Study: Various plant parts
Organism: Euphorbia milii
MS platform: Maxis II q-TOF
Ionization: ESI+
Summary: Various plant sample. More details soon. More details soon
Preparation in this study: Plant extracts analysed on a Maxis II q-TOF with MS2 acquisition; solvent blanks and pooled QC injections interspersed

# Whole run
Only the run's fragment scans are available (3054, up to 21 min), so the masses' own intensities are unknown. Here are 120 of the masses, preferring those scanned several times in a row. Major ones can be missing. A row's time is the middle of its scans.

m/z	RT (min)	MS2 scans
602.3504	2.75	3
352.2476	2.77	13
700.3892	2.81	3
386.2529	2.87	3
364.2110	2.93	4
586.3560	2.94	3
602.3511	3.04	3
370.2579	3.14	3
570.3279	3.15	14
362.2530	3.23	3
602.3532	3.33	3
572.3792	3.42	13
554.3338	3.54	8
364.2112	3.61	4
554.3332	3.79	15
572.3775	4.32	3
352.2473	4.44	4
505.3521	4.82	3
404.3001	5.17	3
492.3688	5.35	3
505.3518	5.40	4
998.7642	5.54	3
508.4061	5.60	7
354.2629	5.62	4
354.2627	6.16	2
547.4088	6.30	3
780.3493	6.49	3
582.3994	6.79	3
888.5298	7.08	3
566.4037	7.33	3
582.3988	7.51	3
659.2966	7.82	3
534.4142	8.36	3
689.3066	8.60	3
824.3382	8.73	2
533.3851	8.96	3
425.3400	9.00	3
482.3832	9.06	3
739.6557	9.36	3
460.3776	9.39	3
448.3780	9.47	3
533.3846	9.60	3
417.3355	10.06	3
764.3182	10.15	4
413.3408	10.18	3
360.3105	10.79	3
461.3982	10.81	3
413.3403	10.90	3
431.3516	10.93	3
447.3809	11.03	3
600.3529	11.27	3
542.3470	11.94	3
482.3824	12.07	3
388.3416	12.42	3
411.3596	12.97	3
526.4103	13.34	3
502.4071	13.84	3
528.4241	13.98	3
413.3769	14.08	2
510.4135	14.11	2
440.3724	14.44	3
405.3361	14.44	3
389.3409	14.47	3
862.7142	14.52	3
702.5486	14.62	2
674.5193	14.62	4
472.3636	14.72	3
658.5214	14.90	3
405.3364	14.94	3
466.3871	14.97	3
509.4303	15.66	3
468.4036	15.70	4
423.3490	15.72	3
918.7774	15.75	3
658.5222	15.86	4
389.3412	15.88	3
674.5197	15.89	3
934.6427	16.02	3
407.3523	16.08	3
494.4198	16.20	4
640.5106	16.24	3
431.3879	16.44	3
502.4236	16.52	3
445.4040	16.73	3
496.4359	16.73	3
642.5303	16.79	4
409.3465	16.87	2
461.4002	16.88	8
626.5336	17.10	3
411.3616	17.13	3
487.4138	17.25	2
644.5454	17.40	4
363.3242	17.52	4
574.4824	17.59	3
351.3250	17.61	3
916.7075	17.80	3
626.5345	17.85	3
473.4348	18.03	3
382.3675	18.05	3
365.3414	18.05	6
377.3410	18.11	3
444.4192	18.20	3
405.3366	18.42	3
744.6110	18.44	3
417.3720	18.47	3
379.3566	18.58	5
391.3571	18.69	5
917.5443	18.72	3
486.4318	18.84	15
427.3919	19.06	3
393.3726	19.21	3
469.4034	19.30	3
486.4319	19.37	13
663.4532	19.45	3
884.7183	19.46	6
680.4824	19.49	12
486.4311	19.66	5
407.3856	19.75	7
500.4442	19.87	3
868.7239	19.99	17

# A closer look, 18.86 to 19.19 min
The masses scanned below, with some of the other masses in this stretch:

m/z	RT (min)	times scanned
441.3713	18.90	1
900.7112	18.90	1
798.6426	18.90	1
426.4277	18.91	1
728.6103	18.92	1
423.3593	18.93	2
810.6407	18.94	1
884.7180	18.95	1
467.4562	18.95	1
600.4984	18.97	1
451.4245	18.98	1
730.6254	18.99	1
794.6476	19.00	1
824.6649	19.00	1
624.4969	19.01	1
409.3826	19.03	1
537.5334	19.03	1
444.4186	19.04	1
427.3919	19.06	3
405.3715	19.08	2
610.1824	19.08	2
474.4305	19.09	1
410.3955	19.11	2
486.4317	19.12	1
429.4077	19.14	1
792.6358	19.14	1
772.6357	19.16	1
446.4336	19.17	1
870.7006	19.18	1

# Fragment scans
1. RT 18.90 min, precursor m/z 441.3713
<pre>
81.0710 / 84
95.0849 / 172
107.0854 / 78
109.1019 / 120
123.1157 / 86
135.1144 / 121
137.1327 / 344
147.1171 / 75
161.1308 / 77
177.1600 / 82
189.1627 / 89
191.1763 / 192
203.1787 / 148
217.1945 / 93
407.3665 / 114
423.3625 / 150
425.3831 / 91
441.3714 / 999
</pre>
Ion formula C30H49O2+; adduct and structure open. Likely class: Prenol lipids.
Fragment ions:
- 441.3714: C30H49O2+ (precursor)
- 423.3625: C30H47O+
- 217.1945: C16H25+
- 203.1787: C15H23+
- 189.1627: C14H21+
- 147.1171: C11H15+
- 137.1327: C10H17+
- 123.1157: C9H15+
- 109.1019: C8H13+
- 107.0854: C8H11+
- 95.0849: C7H11+
- 81.0710: C6H9+

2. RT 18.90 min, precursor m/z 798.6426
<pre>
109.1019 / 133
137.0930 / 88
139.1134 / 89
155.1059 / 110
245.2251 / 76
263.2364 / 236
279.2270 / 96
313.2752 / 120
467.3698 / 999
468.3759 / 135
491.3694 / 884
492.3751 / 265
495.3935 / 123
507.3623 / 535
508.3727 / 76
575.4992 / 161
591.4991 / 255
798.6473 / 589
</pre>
Tentative composition C46H88NO9+.
Fragment ions:
- 798.6473: C46H88NO9+ (precursor)
- 591.4991: C37H67O5+
- 575.4992: C37H67O4+
- 495.3935: C26H55O8+
- 467.3698: C28H51O5+
- 313.2752: C19H37O3+
- 263.2364: C18H31O+
- 245.2251: C18H29+
- 155.1059: C9H15O2+
- 109.1019: C8H13+

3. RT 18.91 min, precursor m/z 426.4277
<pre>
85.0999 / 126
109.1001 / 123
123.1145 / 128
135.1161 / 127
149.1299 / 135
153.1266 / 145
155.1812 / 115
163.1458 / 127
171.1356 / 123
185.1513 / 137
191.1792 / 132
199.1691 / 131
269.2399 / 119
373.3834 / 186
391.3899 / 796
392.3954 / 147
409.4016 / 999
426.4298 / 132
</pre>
Likely formula C27H52O2 ([M+NH4]+, ion C27H56NO2+).
Fragment ions:
- 426.4298: C27H56NO2+ (precursor)
- 409.4016: C27H53O2+
- 391.3899: C27H51O+
- 373.3834: C27H49+
- 199.1691: C12H23O2+
- 191.1792: C14H23+
- 185.1513: C11H21O2+
- 171.1356: C10H19O2+
- 153.1266: C10H17O+
- 135.1161: C10H15+
- 109.1001: C8H13+
- 85.0999: C6H13+

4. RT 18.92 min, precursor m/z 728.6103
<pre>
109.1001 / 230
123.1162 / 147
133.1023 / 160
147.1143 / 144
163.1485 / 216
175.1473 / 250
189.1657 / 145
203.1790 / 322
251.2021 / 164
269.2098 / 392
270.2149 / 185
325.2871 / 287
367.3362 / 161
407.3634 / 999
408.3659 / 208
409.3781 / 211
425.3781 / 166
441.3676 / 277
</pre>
Tentative composition C46H82NO5+. This scan alone may not settle the call.
Fragment ions:
- 441.3676: C30H49O2+
- 425.3781: C30H49O+
- 409.3781: C30H49+
- 407.3634: C30H47+
- 367.3362: C27H43+
- 325.2871: C24H37+
- 269.2098: C16H29O3+
- 251.2021: C16H27O2+
- 203.1790: C15H23+
- 175.1473: C13H19+
- 163.1485: C12H19+
- 123.1162: C9H15+
- 109.1001: C8H13+

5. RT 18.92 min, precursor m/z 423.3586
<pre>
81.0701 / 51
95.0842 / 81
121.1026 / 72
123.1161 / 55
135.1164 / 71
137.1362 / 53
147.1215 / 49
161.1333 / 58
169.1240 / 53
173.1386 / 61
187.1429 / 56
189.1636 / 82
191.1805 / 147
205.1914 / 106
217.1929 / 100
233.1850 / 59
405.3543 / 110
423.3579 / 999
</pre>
Tentative composition C30H47O+.

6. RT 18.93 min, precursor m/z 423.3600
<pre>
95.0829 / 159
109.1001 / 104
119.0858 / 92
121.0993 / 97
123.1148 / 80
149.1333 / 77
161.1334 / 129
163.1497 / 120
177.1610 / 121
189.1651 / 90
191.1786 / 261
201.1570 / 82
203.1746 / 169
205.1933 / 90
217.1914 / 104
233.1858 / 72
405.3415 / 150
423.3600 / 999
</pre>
Tentative composition C30H47O+.

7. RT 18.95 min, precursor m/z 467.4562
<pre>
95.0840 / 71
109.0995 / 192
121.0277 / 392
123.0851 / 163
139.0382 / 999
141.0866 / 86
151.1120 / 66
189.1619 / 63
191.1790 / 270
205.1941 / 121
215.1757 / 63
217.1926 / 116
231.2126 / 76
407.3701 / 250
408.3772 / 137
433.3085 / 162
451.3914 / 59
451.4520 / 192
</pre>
Tentative composition C29H59N2O2+. Another ion of the same compound would help confirm this.

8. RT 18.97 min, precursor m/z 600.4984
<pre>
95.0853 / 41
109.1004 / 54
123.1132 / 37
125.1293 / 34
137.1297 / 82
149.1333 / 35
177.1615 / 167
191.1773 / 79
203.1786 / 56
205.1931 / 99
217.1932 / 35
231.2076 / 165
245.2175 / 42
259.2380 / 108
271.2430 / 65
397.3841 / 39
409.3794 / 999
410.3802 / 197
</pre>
Likely formula C38H62O4 ([M+NH4]+, ion C38H66NO4+). Likely class: Prenol lipids.
Fragment ions:
- 409.3794: C30H49+
- 271.2430: C20H31+
- 231.2076: C17H27+
- 205.1931: C15H25+
- 203.1786: C15H23+
- 191.1773: C14H23+
- 177.1615: C13H21+
- 109.1004: C8H13+
- 95.0853: C7H11+

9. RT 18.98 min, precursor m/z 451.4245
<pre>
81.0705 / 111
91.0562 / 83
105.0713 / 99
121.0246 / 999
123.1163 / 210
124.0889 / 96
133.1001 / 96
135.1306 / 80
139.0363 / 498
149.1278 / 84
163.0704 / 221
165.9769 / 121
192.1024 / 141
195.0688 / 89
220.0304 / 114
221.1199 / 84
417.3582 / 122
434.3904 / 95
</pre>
Low-mass fragments fit 81.0705 C6H9+. Formula: undetermined. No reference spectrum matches.

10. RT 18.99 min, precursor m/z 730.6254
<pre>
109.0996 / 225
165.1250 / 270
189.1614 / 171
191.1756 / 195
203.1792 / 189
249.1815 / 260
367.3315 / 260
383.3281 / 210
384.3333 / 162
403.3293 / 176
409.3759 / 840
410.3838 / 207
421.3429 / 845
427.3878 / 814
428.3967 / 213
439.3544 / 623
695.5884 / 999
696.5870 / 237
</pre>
Losses from the precursor: H2O + NH3 to 695.5884. Formula: undetermined. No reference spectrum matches.

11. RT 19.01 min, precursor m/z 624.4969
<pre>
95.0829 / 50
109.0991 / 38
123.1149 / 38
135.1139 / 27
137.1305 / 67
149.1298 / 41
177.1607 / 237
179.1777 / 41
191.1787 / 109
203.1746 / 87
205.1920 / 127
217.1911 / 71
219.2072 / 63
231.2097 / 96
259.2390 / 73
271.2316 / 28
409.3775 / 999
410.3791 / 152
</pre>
Likely formula C40H62O4 ([M+NH4]+, ion C40H66NO4+). Likely class: Prenol lipids.
Fragment ions:
- 409.3775: C30H49+
- 259.2390: C19H31+
- 231.2097: C17H27+
- 191.1787: C14H23+
- 179.1777: C13H23+
- 137.1305: C10H17+

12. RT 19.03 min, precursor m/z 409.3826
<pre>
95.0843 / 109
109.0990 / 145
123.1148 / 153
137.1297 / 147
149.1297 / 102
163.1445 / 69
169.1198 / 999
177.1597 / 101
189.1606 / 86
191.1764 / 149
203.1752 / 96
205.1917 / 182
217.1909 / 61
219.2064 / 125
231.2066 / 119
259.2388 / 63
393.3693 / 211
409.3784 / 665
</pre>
Ion formula C30H49+; adduct and structure open. This scan alone may not settle the call. Some main peaks are unassigned, so the spectrum may be mixed.

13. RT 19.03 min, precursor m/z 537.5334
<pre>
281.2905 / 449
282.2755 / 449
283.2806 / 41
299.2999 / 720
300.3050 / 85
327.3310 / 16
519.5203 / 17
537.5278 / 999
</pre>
Ion formula C34H69N2O2+; adduct and structure open. This scan alone may not settle the call.

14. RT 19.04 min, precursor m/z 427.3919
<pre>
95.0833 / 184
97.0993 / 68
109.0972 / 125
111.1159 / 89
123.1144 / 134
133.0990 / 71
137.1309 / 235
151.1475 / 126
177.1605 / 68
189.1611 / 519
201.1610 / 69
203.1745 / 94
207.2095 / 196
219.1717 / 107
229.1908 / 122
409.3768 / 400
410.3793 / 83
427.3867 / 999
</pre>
Low-mass fragments fit 111.1159 C8H15+, 97.0993 C7H13+. Formula: undetermined. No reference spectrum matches.

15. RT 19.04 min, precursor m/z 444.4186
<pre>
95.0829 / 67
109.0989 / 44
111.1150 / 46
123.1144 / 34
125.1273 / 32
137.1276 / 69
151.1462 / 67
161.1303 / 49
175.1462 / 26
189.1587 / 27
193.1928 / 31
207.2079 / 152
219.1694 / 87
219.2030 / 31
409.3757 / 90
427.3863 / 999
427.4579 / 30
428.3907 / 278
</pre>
Ion formula C30H54NO+; adduct and structure open. Another ion of the same compound would help confirm this.

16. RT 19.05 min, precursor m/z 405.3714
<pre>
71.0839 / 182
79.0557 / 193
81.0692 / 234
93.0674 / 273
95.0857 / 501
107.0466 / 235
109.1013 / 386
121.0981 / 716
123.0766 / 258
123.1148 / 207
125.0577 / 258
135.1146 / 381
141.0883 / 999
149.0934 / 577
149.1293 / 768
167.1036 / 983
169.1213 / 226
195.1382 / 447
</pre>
Low-mass fragments fit 79.0557 C6H7+, 71.0839 C5H11+. Formula: undetermined. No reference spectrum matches.

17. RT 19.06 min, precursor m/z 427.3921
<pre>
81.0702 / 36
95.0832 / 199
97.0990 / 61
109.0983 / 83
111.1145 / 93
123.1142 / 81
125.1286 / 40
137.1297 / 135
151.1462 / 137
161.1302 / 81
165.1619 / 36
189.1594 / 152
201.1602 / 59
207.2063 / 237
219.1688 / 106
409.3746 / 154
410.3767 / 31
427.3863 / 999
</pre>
Low-mass fragments fit 81.0702 C6H9+. Formula: undetermined. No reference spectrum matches.

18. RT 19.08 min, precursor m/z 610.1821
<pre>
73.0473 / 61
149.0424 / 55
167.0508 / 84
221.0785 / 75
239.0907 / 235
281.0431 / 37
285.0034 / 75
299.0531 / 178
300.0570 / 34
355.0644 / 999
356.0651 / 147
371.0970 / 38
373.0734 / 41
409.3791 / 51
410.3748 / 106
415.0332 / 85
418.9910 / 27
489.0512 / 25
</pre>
Likely siloxane background ion. This scan alone may not settle the call.

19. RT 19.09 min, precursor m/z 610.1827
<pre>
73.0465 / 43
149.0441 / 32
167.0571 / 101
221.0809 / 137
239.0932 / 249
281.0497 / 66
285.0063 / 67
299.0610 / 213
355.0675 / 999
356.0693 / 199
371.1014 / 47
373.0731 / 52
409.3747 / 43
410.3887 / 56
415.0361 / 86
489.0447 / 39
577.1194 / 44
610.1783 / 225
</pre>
Likely siloxane background ion.

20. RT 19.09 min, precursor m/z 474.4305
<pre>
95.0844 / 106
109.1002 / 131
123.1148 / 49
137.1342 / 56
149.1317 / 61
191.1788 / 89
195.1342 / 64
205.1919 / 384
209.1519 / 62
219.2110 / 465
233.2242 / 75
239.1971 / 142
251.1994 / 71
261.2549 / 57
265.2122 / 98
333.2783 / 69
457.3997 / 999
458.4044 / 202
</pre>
Likely formula C31H52O2 ([M+NH4]+, ion C31H56NO2+).
Fragment ions:
- 457.3997: C31H53O2+
- 333.2783: C22H37O2+
- 261.2549: C19H33+
- 251.1994: C16H27O2+
- 233.2242: C17H29+
- 219.2110: C16H27+
- 209.1519: C13H21O2+
- 191.1788: C14H23+
- 123.1148: C9H15+
- 109.1002: C8H13+
- 95.0844: C7H11+

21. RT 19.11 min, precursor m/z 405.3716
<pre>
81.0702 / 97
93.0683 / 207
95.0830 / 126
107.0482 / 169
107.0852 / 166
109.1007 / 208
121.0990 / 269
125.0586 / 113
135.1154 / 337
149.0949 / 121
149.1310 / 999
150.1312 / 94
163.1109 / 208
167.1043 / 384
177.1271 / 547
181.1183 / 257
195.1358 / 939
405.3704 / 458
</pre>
Tentative formulas, best first: C27H49O2+ 0.67. Under C27H49O2+: fragment formulas: 195.1358 C12H19O2+, 177.1271 C12H17O+, 163.1109 C11H15O+, 149.0949 C10H13O+, 135.1154 C10H15+, 125.0586 C7H9O2+, 109.1007 C8H13+, 107.0852 C8H11+, 107.0482 C7H7O+, 93.0683 C7H9+, 81.0702 C6H9+. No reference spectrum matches.

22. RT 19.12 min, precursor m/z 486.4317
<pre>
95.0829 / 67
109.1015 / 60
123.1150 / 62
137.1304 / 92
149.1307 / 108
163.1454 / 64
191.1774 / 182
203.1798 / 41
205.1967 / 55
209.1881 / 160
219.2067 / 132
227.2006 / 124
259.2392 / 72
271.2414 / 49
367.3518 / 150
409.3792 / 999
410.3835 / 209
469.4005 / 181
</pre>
Likely formula C32H52O2 ([M+NH4]+, ion C32H56NO2+). Likely class: Prenol lipids.
Fragment ions:
- 469.4005: C32H53O2+
- 409.3792: C30H49+
- 271.2414: C20H31+
- 259.2392: C19H31+
- 227.2006: C14H27O2+
- 209.1881: C14H25O+
- 205.1967: C15H25+
- 203.1798: C15H23+
- 191.1774: C14H23+
- 137.1304: C10H17+
- 123.1150: C9H15+
- 109.1015: C8H13+
Chance of each structure for C32H52O2 [M+NH4]+:
- 0.18 lupeol acetate, C=C(C)C1CCC2(C)CCC3(C)C(CCC4C5(C)CCC(OC(C)=O)C(C)(C)C5CCC43C)C12
- 0.12 taraxasterol acetate, C=C1CCC2(C)CCC3(C)C(CCC4C5(C)CCC(OC(C)=O)C(C)(C)C5CCC43C)C2C1C
- 0.09 Germanicol acetate, CC(=O)OC1CCC2(C)C(CCC3(C)C2CCC2C4=CC(C)(C)CCC4(C)CCC23C)C1(C)C
- 0.61 none of these

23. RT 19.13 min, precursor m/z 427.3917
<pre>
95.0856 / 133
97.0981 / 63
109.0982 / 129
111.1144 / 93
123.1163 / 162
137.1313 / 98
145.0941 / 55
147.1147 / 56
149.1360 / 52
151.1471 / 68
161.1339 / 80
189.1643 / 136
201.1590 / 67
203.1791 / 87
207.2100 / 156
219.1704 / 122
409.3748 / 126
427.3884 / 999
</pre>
Ion formula C30H51O+; adduct and structure open.
Fragment ions:
- 427.3884: C30H51O+ (precursor)
- 207.2100: C15H27+
- 203.1791: C15H23+
- 189.1643: C14H21+
- 151.1471: C11H19+
- 147.1147: C11H15+
- 137.1313: C10H17+
- 123.1163: C9H15+
- 95.0856: C7H11+
Chance of each structure for C30H50O [M+H]+:
- 0.12 cycloartenol, CC(C)=CCCC(C)C1CCC2(C)C3CCC4C(C)(C)C(O)CCC45CC35CCC12C
- 0.07 cycloeucalenol, C=C(CCC(C)C1CCC2(C)C3CCC4C(C)C(O)CCC45CC35CCC12C)C(C)C
- 0.05 Simiarenol, CC(C)C1CCC2C1(C)CCC1(C)C3CC=C4C(CCC(O)C4(C)C)C3(C)CCC21C
- 0.76 none of these

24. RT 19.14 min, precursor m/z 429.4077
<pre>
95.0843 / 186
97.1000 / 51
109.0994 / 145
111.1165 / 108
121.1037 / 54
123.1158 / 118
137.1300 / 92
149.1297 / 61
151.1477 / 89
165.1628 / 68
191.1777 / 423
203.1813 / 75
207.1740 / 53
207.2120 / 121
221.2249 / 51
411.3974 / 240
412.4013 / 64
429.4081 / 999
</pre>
Ion formula C30H53O+; adduct and structure open.
Fragment ions:
- 429.4081: C30H53O+ (precursor)
- 411.3974: C30H51+
- 221.2249: C16H29+
- 207.2120: C15H27+
- 207.1740: C14H23O+
- 203.1813: C15H23+
- 191.1777: C14H23+
- 165.1628: C12H21+
- 151.1477: C11H19+
- 123.1158: C9H15+
- 111.1165: C8H15+
- 109.0994: C8H13+
- 97.1000: C7H13+
- 95.0843: C7H11+

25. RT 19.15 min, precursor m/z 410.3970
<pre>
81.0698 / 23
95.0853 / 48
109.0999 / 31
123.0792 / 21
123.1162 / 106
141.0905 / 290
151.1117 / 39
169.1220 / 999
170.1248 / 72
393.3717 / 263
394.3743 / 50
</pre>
Ion C26H52NO2+; neutral C26H51NO2, RDBE 2; structure open.
Fragment ions:
- 393.3717: C26H49O2+
- 169.1220: C10H17O2+
- 141.0905: C8H13O2+
- 123.1162: C9H15+
- 95.0853: C7H11+

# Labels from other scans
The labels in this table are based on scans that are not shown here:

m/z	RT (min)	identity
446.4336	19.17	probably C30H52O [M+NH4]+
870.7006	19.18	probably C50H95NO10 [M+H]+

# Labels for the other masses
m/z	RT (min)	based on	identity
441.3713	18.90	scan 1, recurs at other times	C30H49O2+ (perhaps background, or a peak's tail)
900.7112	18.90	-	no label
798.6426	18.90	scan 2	tentatively C46H88NO9+
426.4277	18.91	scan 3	probably C27H52O2 [M+NH4]+
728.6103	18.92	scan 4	tentatively C46H82NO5+
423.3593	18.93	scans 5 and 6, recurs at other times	tentatively C30H47O+ (perhaps background, or a peak's tail)
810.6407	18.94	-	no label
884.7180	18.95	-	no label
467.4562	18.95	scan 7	tentatively C29H59N2O2+
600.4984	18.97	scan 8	probably C38H62O4 [M+NH4]+
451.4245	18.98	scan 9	no label
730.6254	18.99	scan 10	no label
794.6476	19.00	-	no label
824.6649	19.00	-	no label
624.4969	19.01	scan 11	probably C40H62O4 [M+NH4]+
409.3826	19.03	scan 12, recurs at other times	probably C30H49+ (the spectrum may be mixed) (perhaps background, or a peak's tail)
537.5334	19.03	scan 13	probably C34H69N2O2+
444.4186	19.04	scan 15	probably C30H54NO+
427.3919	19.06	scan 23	C30H51O+
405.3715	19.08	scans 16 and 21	no label
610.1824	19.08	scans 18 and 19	probably a siloxane background ion
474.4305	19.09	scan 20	probably C31H52O2 [M+NH4]+
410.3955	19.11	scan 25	C26H52NO2+
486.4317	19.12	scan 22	probably C32H52O2 [M+NH4]+
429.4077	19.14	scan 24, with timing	probably [M+H]+ of the molecule that gives 446.4336 (C30H52O)
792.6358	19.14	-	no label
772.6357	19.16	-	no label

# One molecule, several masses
- At 19.17 min, 2 masses probably come from one molecule, C30H52O: 446.4336 [M+NH4]+ and 429.4077 [M+H]+.